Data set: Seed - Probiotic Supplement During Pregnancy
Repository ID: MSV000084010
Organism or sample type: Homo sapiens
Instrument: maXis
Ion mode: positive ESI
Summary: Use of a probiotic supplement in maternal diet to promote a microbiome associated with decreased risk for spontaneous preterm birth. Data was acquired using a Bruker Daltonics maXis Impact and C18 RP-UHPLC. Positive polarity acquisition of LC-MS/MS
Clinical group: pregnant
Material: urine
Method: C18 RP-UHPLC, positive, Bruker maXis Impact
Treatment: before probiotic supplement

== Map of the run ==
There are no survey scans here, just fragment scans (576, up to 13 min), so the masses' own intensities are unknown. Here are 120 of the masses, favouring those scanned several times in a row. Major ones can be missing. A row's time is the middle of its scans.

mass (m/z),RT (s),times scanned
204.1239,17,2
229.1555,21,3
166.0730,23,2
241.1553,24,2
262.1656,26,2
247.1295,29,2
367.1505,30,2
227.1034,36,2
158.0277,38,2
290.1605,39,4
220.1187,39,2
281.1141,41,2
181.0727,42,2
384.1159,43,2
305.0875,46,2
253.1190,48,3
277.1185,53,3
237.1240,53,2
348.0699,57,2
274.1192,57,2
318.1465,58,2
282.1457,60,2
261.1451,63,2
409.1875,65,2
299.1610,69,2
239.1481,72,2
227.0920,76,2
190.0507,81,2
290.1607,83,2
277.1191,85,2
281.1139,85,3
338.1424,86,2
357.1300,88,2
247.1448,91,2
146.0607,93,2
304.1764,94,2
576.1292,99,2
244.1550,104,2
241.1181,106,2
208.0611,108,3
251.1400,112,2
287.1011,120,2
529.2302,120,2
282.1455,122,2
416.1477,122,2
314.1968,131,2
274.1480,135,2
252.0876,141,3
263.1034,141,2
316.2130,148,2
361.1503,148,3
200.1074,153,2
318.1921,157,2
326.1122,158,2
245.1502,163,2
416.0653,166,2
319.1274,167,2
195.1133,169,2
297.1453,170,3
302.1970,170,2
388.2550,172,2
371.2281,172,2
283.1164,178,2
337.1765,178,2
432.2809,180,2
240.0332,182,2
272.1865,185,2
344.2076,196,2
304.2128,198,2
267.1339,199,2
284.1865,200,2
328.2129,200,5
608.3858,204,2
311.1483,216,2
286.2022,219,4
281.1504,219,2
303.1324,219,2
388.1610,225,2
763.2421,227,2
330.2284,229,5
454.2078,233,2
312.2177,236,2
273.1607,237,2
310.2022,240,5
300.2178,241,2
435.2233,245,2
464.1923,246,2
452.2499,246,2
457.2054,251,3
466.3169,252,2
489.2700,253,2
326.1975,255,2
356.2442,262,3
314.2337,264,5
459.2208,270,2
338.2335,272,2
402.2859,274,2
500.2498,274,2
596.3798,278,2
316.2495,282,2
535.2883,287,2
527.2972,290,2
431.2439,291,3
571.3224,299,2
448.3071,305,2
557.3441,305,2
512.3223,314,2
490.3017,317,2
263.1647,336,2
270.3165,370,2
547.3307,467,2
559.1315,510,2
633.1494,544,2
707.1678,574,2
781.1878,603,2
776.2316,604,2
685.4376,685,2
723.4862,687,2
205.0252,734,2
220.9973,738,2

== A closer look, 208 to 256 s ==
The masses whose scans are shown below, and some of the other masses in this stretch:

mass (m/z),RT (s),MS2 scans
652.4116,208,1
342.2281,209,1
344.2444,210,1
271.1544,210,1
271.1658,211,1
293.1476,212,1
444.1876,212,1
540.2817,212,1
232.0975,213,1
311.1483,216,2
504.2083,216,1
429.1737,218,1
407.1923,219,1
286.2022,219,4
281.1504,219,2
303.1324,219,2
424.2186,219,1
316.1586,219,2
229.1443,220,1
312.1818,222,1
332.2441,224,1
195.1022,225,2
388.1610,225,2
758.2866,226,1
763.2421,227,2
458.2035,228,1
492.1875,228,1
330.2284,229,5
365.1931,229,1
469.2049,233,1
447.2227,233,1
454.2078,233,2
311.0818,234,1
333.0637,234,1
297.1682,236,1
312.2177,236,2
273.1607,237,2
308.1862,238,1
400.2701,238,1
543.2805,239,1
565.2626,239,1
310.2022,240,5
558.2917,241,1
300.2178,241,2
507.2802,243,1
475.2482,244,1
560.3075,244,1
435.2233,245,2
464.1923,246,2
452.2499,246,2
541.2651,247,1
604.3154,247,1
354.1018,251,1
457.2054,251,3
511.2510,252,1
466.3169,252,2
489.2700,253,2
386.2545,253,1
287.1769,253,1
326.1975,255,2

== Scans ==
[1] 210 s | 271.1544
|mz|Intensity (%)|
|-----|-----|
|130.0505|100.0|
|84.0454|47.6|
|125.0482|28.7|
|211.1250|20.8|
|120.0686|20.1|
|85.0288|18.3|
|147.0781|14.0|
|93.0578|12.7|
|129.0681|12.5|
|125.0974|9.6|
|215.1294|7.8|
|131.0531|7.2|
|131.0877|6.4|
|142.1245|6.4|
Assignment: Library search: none. No confident formula. Fragments with one fitting formula: 125.0974 C8H13O+, 85.0288 C4H5O2+, 84.0454 C4H6NO+. Possible markers: 84.0454 (glutamate or glutamine fragment).

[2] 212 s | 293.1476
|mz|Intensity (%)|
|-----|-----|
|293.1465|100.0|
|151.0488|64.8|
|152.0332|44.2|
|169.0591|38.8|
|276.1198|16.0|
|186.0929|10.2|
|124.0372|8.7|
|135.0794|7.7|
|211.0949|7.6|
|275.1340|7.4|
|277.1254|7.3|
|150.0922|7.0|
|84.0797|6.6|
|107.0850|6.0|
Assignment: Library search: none. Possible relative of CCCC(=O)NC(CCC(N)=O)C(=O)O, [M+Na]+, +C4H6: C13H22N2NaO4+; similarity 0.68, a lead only. Formula candidates: C13H22N2NaO4+, score 0.38. Fragments with one fitting formula: 150.0922 C9H12NO+.

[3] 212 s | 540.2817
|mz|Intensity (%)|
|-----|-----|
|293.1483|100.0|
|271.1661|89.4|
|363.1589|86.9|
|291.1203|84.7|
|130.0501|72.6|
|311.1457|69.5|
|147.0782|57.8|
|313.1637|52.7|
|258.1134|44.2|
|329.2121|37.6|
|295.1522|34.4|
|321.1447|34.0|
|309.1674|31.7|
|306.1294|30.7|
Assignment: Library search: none. No confident formula. Fragments with one fitting formula: 130.0501 C5H8NO3+.

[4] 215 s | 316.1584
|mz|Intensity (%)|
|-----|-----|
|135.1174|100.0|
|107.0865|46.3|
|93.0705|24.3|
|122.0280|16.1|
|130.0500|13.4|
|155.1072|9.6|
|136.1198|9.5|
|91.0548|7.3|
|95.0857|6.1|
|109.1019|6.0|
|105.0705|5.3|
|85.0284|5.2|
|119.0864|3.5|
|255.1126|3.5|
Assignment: Ion formula probably C15H26NO4S+. A better scan would help confirm this.
Peak assignments: 85.0284 C4H5O2+; 91.0548 C7H7+; 93.0705 C7H9+; 95.0857 C7H11+; 105.0705 C8H9+; 107.0865 C8H11+; 109.1019 C8H13+; 122.0280 C3H8NO2S+; 130.0500 C5H8NO3+; 135.1174 C10H15+; 155.1072 C9H15O2+

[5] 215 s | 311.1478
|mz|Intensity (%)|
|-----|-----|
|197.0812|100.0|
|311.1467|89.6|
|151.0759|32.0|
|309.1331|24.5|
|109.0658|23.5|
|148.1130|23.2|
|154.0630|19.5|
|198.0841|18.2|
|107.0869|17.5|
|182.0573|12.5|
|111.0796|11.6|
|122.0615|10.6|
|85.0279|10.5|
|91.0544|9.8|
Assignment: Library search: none. No confident formula. Fragments with one fitting formula: 148.1130 C10H14N+, 109.0658 C7H9O+, 91.0544 C7H7+.

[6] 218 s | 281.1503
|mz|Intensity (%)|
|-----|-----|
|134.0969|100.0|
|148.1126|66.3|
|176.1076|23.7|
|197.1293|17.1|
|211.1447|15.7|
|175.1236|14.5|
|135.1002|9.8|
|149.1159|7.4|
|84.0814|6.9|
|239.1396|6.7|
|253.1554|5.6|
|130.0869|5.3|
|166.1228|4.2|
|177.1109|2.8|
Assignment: Likely formula C14H20N2O4 ([M+H]+, ion C14H21N2O4+).
Chance of each structure for C14H20N2O4 [M+H]+: CC(=O)NC(CCCCn1c(C)ccc1C=O)C(=O)O (in silico), p=0.17; none of these, p=0.83
Peak assignments: 84.0814 C5H10N+; 130.0869 C6H12NO2+; 134.0969 C9H12N+; 148.1126 C10H14N+; 166.1228 C10H16NO+; 175.1236 C11H15N2+; 176.1076 C11H14NO+; 197.1293 C10H17N2O2+; 211.1447 C11H19N2O2+; 239.1396 C12H19N2O3+; 253.1554 C13H21N2O3+

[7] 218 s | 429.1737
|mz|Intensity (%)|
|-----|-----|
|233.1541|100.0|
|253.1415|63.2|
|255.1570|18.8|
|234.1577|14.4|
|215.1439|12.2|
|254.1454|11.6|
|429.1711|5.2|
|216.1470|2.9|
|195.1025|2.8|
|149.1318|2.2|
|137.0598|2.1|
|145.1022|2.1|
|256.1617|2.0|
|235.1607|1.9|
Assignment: Likely formula C18H30O10 ([M+Na]+, ion C18H30NaO10+). A better scan would help confirm this.
Peak assignments: 215.1439 C15H19O+; 233.1541 C15H21O2+; 253.1415 C12H22NaO4+; 255.1570 C12H24NaO4+; 429.1711 precursor

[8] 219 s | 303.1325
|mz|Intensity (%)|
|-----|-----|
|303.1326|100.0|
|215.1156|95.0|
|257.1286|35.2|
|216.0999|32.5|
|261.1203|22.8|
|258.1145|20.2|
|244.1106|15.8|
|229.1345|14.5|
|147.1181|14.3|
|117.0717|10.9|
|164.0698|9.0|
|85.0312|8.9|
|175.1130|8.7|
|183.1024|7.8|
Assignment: Appears at about the same time as scan 6, and the two masses fit one molecule, C14H20N2O4, as [M+H]+ there and [M+Na]+ here. The ion is then C14H20N2NaO4+.
Peak assignments: 147.1181 C11H15+; 164.0698 C7H11NNaO2+; 175.1130 C12H15O+; 183.1024 C10H15O3+; 215.1156 C11H16N2NaO+; 216.0999 C11H15NNaO2+; 229.1345 C14H17N2O+; 303.1326 precursor

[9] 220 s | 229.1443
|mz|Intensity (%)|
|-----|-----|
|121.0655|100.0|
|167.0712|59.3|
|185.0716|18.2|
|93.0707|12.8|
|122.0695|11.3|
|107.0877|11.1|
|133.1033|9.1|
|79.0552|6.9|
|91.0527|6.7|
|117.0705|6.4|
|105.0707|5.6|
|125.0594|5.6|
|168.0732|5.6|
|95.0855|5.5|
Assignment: Likely formula C12H20O4 ([M+H]+, ion C12H21O4+).
Peak assignments: 79.0552 C6H7+; 93.0707 C7H9+; 95.0855 C7H11+; 105.0707 C8H9+; 117.0705 C9H9+; 121.0655 C8H9O+; 125.0594 C7H9O2+; 167.0712 C9H11O3+

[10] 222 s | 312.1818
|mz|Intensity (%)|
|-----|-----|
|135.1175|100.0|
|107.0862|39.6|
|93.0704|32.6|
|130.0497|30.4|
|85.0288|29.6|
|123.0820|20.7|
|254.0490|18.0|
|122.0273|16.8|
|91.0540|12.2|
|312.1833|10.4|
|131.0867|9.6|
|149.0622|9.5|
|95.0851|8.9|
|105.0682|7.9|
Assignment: Ion formula probably C16H26NO5+.
Peak assignments: 85.0288 C4H5O2+; 91.0540 C7H7+; 93.0704 C7H9+; 95.0851 C7H11+; 107.0862 C8H11+; 130.0497 C5H8NO3+; 131.0867 C10H11+; 135.1175 C10H15+; 312.1833 precursor

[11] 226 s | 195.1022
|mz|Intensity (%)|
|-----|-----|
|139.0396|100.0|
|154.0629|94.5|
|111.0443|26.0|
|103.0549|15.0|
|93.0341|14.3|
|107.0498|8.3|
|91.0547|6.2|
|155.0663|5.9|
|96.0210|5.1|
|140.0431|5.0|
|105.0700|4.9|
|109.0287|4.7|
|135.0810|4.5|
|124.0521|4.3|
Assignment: Composition C11H15O3+; not identified further.
Peak assignments: 91.0547 C7H7+; 93.0341 C6H5O+; 103.0549 C8H7+; 105.0700 C8H9+; 107.0498 C7H7O+; 109.0287 C6H5O2+; 111.0443 C6H7O2+; 135.0810 C9H11O+; 139.0396 C7H7O3+; 154.0629 C8H10O3+•

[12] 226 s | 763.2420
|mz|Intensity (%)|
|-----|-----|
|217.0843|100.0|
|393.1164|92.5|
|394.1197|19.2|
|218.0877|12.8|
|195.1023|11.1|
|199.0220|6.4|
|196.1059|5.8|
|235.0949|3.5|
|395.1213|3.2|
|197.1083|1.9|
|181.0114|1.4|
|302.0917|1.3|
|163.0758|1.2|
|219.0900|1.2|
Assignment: Likely formula C17H22O9 ([2M+Na]+, ion C34H44NaO18+). Likely class: Organooxygen compounds. This ion alone may not settle the call.
Peak assignments: 195.1023 C11H15O3+; 199.0220 C6H8NaO6+; 217.0843 C11H14NaO3+; 393.1164 C17H22NaO9+

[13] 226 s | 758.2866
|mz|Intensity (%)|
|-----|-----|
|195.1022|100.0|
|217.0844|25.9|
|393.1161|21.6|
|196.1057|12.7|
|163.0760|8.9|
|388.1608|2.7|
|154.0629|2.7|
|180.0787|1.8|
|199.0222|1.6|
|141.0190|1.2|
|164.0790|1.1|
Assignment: Appears at about the same time as scan 12, and the two masses fit one molecule, C17H22O9, as [2M+Na]+ there and [2M+NH4]+ here. So this ion is probably C34H48NO18+.
Peak assignments: 163.0760 C10H11O2+; 195.1022 C11H15O3+; 393.1161 C29H15NO+•

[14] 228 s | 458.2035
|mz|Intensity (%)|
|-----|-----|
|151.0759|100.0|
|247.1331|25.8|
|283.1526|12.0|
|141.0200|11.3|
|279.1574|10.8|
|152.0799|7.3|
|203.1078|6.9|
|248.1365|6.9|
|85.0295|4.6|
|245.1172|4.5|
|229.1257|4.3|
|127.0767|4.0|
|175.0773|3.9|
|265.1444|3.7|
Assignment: Likely formula C21H28O10 ([M+NH4]+, ion C21H32NO10+). A better scan would help confirm this.
Chance of each structure for C21H28O10 [M+NH4]+: gamma-CEHC glucuronide, Cc1c(OC2OC(C(=O)O)C(O)C(O)C2O)cc2c(c1C)OC(C)(CCC(=O)O)CC2, p=0.16; none of these, p=0.84
Peak assignments: 85.0295 C4H5O2+; 151.0759 C9H11O2+; 203.1078 C13H15O2+; 245.1172 C15H17O3+; 247.1331 C15H19O3+

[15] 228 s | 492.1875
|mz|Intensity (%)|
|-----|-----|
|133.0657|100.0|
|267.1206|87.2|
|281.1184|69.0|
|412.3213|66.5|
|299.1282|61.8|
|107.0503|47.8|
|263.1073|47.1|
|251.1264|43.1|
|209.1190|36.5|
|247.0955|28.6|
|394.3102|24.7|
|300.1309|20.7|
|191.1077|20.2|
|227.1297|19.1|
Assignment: Composition C24H30NO10+; not identified further. A better scan would help confirm this.
Peak assignments: 107.0503 C7H7O+; 133.0657 C9H9O+; 191.1077 C12H15O2+; 209.1190 C12H17O3+; 227.1297 C12H19O4+; 263.1073 C18H15O2+; 281.1184 C18H17O3+; 299.1282 C18H19O4+

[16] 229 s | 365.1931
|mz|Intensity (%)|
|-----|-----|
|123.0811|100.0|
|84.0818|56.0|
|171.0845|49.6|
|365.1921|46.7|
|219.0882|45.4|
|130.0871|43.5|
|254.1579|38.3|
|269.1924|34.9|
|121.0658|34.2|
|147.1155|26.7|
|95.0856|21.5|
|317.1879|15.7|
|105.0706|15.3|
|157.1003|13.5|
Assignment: Ion formula probably C16H33N2O3S2+.
Chance of each structure for C16H32N2O3S2 [M+H]+: CSCCC(CCCCC(=O)NCCCCC(N)C(=O)O)SC (in silico), p=0.12; none of these, p=0.88
Peak assignments: 84.0818 C5H10N+; 95.0856 C7H11+; 105.0706 C8H9+; 121.0658 C8H9O+; 123.0811 C8H11O+; 130.0871 C6H12NO2+; 171.0845 C9H15OS+; 219.0882 C10H19OS2+; 254.1579 C14H24NOS+; 365.1921 precursor

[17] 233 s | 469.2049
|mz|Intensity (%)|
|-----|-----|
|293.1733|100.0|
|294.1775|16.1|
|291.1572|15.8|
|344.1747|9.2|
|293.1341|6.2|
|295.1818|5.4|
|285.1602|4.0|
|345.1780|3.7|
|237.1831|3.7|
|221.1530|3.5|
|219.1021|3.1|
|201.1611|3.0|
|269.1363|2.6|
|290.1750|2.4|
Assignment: Ion formula probably C21H34NaO10+.
Peak assignments: 291.1572 C15H24NaO4+; 293.1733 C15H26NaO4+

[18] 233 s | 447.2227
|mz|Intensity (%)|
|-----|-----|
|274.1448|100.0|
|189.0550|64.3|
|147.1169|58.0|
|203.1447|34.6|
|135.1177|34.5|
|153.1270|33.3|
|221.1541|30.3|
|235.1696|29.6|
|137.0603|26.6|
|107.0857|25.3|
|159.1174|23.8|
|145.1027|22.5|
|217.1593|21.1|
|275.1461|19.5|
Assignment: Composition C21H35O10+; not identified further.
Peak assignments: 107.0857 C8H11+; 135.1177 C10H15+; 137.0603 C8H9O2+; 145.1027 C11H13+; 147.1169 C11H15+; 159.1174 C12H15+; 189.0550 C11H9O3+; 203.1447 C14H19O+; 217.1593 C15H21O+; 221.1541 C14H21O2+; 235.1696 C15H23O2+

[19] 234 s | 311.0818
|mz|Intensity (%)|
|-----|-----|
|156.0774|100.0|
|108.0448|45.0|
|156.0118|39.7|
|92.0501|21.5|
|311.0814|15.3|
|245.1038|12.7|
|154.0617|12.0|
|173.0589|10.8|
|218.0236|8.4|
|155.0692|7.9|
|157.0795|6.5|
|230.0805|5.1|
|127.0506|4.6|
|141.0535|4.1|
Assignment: [M+H]+ of C12H14N4O4S, probably Sulfadimethoxine, COc1cc(NS(=O)(=O)c2ccc(N)cc2)nc(OC)n1. Likely class: Benzene and substituted derivatives.
Chance of each structure for C12H14N4O4S [M+H]+: Sulfadimethoxine, COc1cc(NS(=O)(=O)c2ccc(N)cc2)nc(OC)n1, p=0.79; sulphamoprine, COc1cc(OC)nc(NS(=O)(=O)c2ccc(N)cc2)n1, p=0.09; Sulfadoxine, COc1ncnc(NS(=O)(=O)c2ccc(N)cc2)c1OC, p=0.05; none of these, p=0.07
Peak assignments: 92.0501 C6H6N+ from *c1ccc(N)cc1; 108.0448 C6H6NO+; 127.0506 C5H7N2O2+; 154.0617 C6H8N3O2+ from *Nc1cc(OC)nc(OC)n1; 156.0118 C6H6NO2S+ from *S(=O)(=O)c1ccc(N)cc1; 156.0774 C6H10N3O2+ from *Nc1cc(OC)nc(OC)n1; 173.0589 C9H7N3O+•; 218.0236 C6H8N3O4S+ from *S(=O)(=O)Nc1cc(OC)nc(OC)n1; 245.1038 C12H13N4O2+; 311.0814 precursor

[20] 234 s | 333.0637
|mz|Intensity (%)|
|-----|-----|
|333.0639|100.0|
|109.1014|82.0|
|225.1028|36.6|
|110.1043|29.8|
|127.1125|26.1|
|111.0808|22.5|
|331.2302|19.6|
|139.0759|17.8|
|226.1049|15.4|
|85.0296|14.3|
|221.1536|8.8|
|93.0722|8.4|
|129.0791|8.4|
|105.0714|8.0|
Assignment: Appears at about the same time as scan 19, and the two masses fit one molecule, C12H14N4O4S, as [M+H]+ there and [M+Na]+ here. [M+Na]+ of C12H14N4O4S, probably Sulfadimethoxine, COc1cc(NS(=O)(=O)c2ccc(N)cc2)nc(OC)n1. Likely class: Benzene and substituted derivatives. This ion alone may not settle the call.
Peak assignments: 85.0296 C4H5O2+; 109.1014 C8H13+; 111.0808 C7H11O+; 139.0759 C8H11O2+; 333.0639 precursor

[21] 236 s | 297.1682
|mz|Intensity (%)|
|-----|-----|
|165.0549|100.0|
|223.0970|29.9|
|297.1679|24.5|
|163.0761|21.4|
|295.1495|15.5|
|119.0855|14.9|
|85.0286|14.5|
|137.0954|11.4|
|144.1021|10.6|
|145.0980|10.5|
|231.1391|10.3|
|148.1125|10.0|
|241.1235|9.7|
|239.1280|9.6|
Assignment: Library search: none. No confident formula. Fragments with one fitting formula: 148.1125 C10H14N+, 145.0980 C6H13N2O2+, 119.0855 C9H11+, 85.0286 C4H5O2+.

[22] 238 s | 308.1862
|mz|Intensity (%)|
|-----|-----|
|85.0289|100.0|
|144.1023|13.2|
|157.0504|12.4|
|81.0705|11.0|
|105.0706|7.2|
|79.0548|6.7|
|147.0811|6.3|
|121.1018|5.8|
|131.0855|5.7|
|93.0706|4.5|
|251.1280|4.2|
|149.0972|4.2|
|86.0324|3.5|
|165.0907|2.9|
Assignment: A weak lead: CAR 10:4, C17H25NO4, [M+H]+.
Peak assignments: 79.0548 C6H7+; 81.0705 C6H9+; 85.0289 C4H5O2+; 93.0706 C7H9+; 105.0706 C8H9+; 121.1018 C9H13+; 131.0855 C10H11+; 144.1023 C7H14NO2+; 147.0811 C10H11O+; 149.0972 C10H13O+; 157.0504 C7H9O4+; 251.1280 C14H19O4+

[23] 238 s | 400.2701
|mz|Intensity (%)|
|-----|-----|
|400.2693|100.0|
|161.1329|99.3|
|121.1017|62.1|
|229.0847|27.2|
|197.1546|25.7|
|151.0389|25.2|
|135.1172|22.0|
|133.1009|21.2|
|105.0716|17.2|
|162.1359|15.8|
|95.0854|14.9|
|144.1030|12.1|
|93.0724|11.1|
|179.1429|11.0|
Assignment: A weak lead: CAR 14:2;O2, C21H37NO6, [M+H]+.
Peak assignments: 95.0854 C7H11+; 121.1017 C9H13+; 133.1009 C10H13+; 135.1172 C10H15+; 144.1030 C7H14NO2+; 151.0389 C8H7O3+; 161.1329 C12H17+; 179.1429 C12H19O+; 197.1546 C12H21O2+; 400.2693 precursor

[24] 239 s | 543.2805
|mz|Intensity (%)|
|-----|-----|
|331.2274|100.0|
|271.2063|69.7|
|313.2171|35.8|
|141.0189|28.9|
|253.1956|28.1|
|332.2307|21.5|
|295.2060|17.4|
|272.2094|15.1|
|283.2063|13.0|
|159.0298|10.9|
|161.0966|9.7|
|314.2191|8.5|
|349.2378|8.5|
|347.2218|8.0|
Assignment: Likely formula C27H42O11 ([M+H]+, ion C27H43O11+). Likely class: Steroids and steroid derivatives.
Chance of each structure for C27H42O11 [M+H]+: CC12CCC(OC3OC(C(=O)O)C(O)C(O)C3O)CC1CCC1C2C(=O)CC2(C)C1CCC2(O)C(O)CO, p=0.23; Cortolone-3-glucuronide, CC12CC(OC3OC(C(=O)O)C(O)C(O)C3O)CCC1CCC1C2C(=O)CC2(C)C1CCC2(O)C(O)CO, p=0.13; CC12CCC(O)CC1CCC1C2C(O)CC2(C)C1CCC2(O)C(=O)COC1OC(C(=O)O)C(O)C(O)C1O, p=0.05; none of these, p=0.59
Peak assignments: 141.0189 C6H5O4+; 159.0298 C6H7O5+; 161.0966 C11H13O+; 253.1956 C19H25+; 271.2063 C19H27O+; 283.2063 C20H27O+; 295.2060 C21H27O+; 313.2171 C21H29O2+; 331.2274 C21H31O3+; 347.2218 C21H31O4+; 349.2378 C21H33O4+

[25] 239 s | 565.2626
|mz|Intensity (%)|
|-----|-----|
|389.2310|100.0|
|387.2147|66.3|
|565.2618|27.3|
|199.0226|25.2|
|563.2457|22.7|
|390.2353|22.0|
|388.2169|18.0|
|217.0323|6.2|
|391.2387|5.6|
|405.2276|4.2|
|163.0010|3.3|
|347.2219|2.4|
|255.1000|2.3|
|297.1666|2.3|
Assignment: Elutes with scan 24, and together they fit one molecule, C27H42O11, as [M+H]+ there and [M+Na]+ here. The ion is then C27H42NaO11+.
Chance of each structure for C27H42O11 [M+Na]+: Cortolone-3-glucuronide, CC12CC(OC3OC(C(=O)O)C(O)C(O)C3O)CCC1CCC1C2C(=O)CC2(C)C1CCC2(O)C(O)CO, p=0.46; CC12CCC(O)CC1CCC1C2C(O)CC2(C)C1CCC2(O)C(=O)COC1OC(C(=O)O)C(O)C(O)C1O, p=0.06; CC12CCC(OC3OC(C(=O)O)C(O)C(O)C3O)CC1CCC1C2C(O)CC2(C)C1CCC2(O)C(=O)CO, p=0.04; none of these, p=0.44
Peak assignments: 199.0226 C6H8NaO6+; 217.0323 C6H10NaO7+; 387.2147 C21H32NaO5+; 389.2310 C21H34NaO5+; 565.2618 precursor

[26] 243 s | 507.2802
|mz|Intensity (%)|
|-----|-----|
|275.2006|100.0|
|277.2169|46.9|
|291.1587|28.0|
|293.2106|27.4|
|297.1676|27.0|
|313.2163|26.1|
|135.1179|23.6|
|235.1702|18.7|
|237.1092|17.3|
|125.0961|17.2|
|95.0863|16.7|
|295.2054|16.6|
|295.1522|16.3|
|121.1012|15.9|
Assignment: Likely formula C24H42O11 ([M+H]+, ion C24H43O11+). A better scan would help confirm this.
Peak assignments: 95.0863 C7H11+; 121.1012 C9H13+; 125.0961 C8H13O+; 135.1179 C10H15+; 235.1702 C15H23O2+; 275.2006 C18H27O2+; 277.2169 C18H29O2+; 295.2054 C21H27O+; 313.2163 C21H29O2+

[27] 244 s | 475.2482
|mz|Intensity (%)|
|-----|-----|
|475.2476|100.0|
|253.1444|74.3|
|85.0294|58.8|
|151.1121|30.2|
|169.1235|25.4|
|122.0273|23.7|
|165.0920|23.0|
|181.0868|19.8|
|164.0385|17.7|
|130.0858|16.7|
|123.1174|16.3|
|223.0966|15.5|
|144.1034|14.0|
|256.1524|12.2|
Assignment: Likely formula C22H38N2O7S ([M+H]+, ion C22H39N2O7S+).
Chance of each structure for C22H38N2O7S [M+H]+: CCCCCC=CC(CC(=O)OC(CC(=O)[O-])C[N+](C)(C)C)SCC(NC(C)=O)C(=O)O (in silico), p=0.17; none of these, p=0.83
Peak assignments: 85.0294 C4H5O2+; 122.0273 C3H8NO2S+; 123.1174 C9H15+; 130.0858 C6H12NO2+; 144.1034 C7H14NO2+; 151.1121 C10H15O+; 164.0385 C5H10NO3S+; 165.0920 C10H13O2+; 169.1235 C10H17O2+; 181.0868 C10H13O3+; 223.0966 C12H15O4+; 253.1444 C14H21O4+; 475.2476 precursor

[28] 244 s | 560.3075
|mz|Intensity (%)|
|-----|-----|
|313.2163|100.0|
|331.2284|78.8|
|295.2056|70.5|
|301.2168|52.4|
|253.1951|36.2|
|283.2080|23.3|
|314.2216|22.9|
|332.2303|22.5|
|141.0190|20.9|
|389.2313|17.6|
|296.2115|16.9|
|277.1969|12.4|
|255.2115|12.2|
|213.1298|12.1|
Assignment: Ion formula probably C27H46NO11+.
Chance of each structure for C27H42O11 [M+NH4]+: CC12CCC(O)CC1CCC1C2C(O)CC2(C)C1CCC2(O)C(=O)COC1OC(C(=O)O)C(O)C(O)C1O, p=0.23; CC12CCC(OC3OC(C(=O)O)C(O)C(O)C3O)CC1CCC1C2C(O)CC2(C)C1CCC2(O)C(=O)CO, p=0.05; none of these, p=0.72
Peak assignments: 141.0190 C6H5O4+; 253.1951 C19H25+; 255.2115 C19H27+; 277.1969 C21H25+; 283.2080 C20H27O+; 295.2056 C21H27O+; 301.2168 C20H29O2+; 331.2284 C21H31O3+

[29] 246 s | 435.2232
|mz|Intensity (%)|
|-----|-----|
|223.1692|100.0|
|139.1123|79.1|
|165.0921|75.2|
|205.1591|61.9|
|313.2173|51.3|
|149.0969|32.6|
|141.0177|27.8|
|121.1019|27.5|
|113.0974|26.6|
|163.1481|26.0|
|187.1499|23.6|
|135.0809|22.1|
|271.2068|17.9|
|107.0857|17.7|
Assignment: Likely formula C20H34O10 ([M+H]+, ion C20H35O10+).
Peak assignments: 107.0857 C8H11+; 113.0974 C7H13O+; 121.1019 C9H13+; 135.0809 C9H11O+; 139.1123 C9H15O+; 149.0969 C10H13O+; 163.1481 C12H19+; 165.0921 C10H13O2+; 205.1591 C14H21O+; 223.1692 C14H23O2+; 271.2068 C19H27O+

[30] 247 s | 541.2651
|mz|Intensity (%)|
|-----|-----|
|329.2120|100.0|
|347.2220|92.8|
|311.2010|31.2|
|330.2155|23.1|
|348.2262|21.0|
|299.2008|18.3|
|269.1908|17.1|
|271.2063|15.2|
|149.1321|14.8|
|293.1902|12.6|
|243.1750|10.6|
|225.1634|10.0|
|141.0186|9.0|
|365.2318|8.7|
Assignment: [M+H]+ of C27H40O11; a weak lead is CC12CCC(OC3OC(C(=O)O)C(O)C(O)C3O)CC1CCC1C2C(=O)CC2(C)C1CCC2(O)C(=O)CO or something close to it. Likely class: Steroids and steroid derivatives.
Chance of each structure for C27H40O11 [M+H]+: CC12CCC(OC3OC(C(=O)O)C(O)C(O)C3O)CC1CCC1C2C(=O)CC2(C)C1CCC2(O)C(=O)CO, p=0.33; CC12CCC(O)CC1CCC1C2C(=O)CC2(C)C1CCC2(O)C(=O)COC1OC(C(=O)O)C(O)C(O)C1O, p=0.23; none of these, p=0.44
Peak assignments: 141.0186 C6H5O4+; 149.1321 C11H17+; 243.1750 C17H23O+; 269.1908 C19H25O+; 271.2063 C19H27O+; 293.1902 C21H25O+; 299.2008 C20H27O2+; 311.2010 C21H27O2+; 329.2120 C21H29O3+; 347.2220 C21H31O4+; 365.2318 C21H33O5+

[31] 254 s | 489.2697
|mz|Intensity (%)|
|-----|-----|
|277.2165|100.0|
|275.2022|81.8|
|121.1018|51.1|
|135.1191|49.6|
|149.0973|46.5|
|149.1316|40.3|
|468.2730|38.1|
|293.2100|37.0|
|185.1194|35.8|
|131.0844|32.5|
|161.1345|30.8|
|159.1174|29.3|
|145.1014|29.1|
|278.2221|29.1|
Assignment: Ion formula probably C24H41O10+.

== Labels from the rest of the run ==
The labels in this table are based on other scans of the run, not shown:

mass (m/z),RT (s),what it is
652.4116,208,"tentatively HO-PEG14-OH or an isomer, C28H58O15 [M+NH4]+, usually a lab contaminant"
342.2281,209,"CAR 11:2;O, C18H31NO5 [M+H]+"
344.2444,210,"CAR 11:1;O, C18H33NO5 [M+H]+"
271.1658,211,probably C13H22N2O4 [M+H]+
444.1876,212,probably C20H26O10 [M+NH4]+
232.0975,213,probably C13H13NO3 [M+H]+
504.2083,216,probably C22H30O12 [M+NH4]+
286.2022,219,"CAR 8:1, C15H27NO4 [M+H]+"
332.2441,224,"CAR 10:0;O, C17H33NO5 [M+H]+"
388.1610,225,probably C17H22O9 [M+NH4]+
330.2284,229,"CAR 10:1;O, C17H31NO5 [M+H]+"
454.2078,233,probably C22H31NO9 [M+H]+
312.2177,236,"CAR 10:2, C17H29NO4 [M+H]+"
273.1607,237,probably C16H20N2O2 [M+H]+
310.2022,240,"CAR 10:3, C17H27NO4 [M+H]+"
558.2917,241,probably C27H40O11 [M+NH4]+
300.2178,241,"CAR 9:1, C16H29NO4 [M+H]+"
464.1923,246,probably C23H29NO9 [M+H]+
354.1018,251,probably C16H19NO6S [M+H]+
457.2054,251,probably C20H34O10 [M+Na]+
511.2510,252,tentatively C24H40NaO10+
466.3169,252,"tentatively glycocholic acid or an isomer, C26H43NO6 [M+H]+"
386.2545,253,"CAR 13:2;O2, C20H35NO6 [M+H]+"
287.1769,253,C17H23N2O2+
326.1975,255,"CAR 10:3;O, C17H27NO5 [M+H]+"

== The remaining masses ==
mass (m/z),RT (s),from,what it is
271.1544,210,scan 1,not assigned
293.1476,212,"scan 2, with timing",probably [M+Na]+ of the molecule that gives 271.1658 (C13H22N2O4)
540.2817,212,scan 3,not assigned
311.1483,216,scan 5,not assigned
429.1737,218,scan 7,probably C18H30O10 [M+Na]+
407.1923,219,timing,probably [M+H]+ of the molecule that gives 429.1737 (C18H30O10)
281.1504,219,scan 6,probably C14H20N2O4 [M+H]+
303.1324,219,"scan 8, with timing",probably [M+Na]+ of the molecule that gives 281.1504 (C14H20N2O4)
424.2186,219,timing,probably [M+NH4]+ of the molecule that gives 429.1737 (C18H30O10)
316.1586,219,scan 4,tentatively C15H26NO4S+
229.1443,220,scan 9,probably C12H20O4 [M+H]+
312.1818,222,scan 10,tentatively C16H26NO5+
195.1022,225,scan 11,C11H15O3+
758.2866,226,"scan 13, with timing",probably [2M+NH4]+ of the molecule that gives 388.1610 (C17H22O9)
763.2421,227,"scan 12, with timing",probably [2M+Na]+ of the molecule that gives 388.1610 (C17H22O9)
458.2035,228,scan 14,probably C21H28O10 [M+NH4]+
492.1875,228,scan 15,probably C24H30NO10+
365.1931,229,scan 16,tentatively C16H33N2O3S2+
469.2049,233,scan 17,tentatively C21H34NaO10+
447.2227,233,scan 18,C21H35O10+
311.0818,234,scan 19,"likely Sulfadimethoxine, C12H14N4O4S [M+H]+, often an added standard"
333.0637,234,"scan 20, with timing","probably [M+Na]+ of the molecule that gives 311.0818 (likely Sulfadimethoxine), often an added standard"
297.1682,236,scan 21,not assigned
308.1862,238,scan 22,"tentatively CAR 10:4, C17H25NO4 [M+H]+"
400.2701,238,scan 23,"tentatively CAR 14:2;O2, C21H37NO6 [M+H]+"
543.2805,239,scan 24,probably C27H42O11 [M+H]+
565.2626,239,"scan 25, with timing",probably [M+Na]+ of the molecule that gives 543.2805 (C27H42O11)
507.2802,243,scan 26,probably C24H42O11 [M+H]+
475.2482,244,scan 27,probably C22H38N2O7S [M+H]+
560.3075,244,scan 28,tentatively C27H46NO11+
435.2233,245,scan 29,probably C20H34O10 [M+H]+
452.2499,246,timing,probably [M+NH4]+ of the molecule that gives 435.2233 (C20H34O10)
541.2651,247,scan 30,"tentatively CC12CCC(OC3OC(C(=O)O)C(O)C(O)C3O)CC1CCC1C2C(=O)CC2(C)C1CCC2(O)C(=O)CO or an isomer, C27H40O11 [M+H]+"
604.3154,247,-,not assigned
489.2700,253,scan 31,tentatively C24H41O10+

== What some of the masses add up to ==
- At 211 s, 2 masses probably come from one molecule, C13H22N2O4: 271.1658 [M+H]+ and 293.1476 [M+Na]+.
- At 218 s, 3 masses probably come from one molecule, C18H30O10: 429.1737 [M+Na]+, 407.1923 [M+H]+ and 424.2186 [M+NH4]+.
- At 219 s, 2 masses probably come from one molecule, C14H20N2O4: 281.1504 [M+H]+ and 303.1324 [M+Na]+.
- At 225 s, 3 masses probably come from one molecule, C17H22O9: 388.1610 [M+NH4]+, 763.2421 [2M+Na]+ and 758.2866 [2M+NH4]+.
- At 234 s, 2 masses probably come from one molecule, likely Sulfadimethoxine (C12H14N4O4S), often an added standard: 311.0818 [M+H]+ and 333.0637 [M+Na]+.
- At 239 s, 2 masses probably come from one molecule, C27H42O11: 543.2805 [M+H]+ and 565.2626 [M+Na]+.
- At 245 s, 2 masses probably come from one molecule, C20H34O10: 435.2233 [M+H]+ and 452.2499 [M+NH4]+.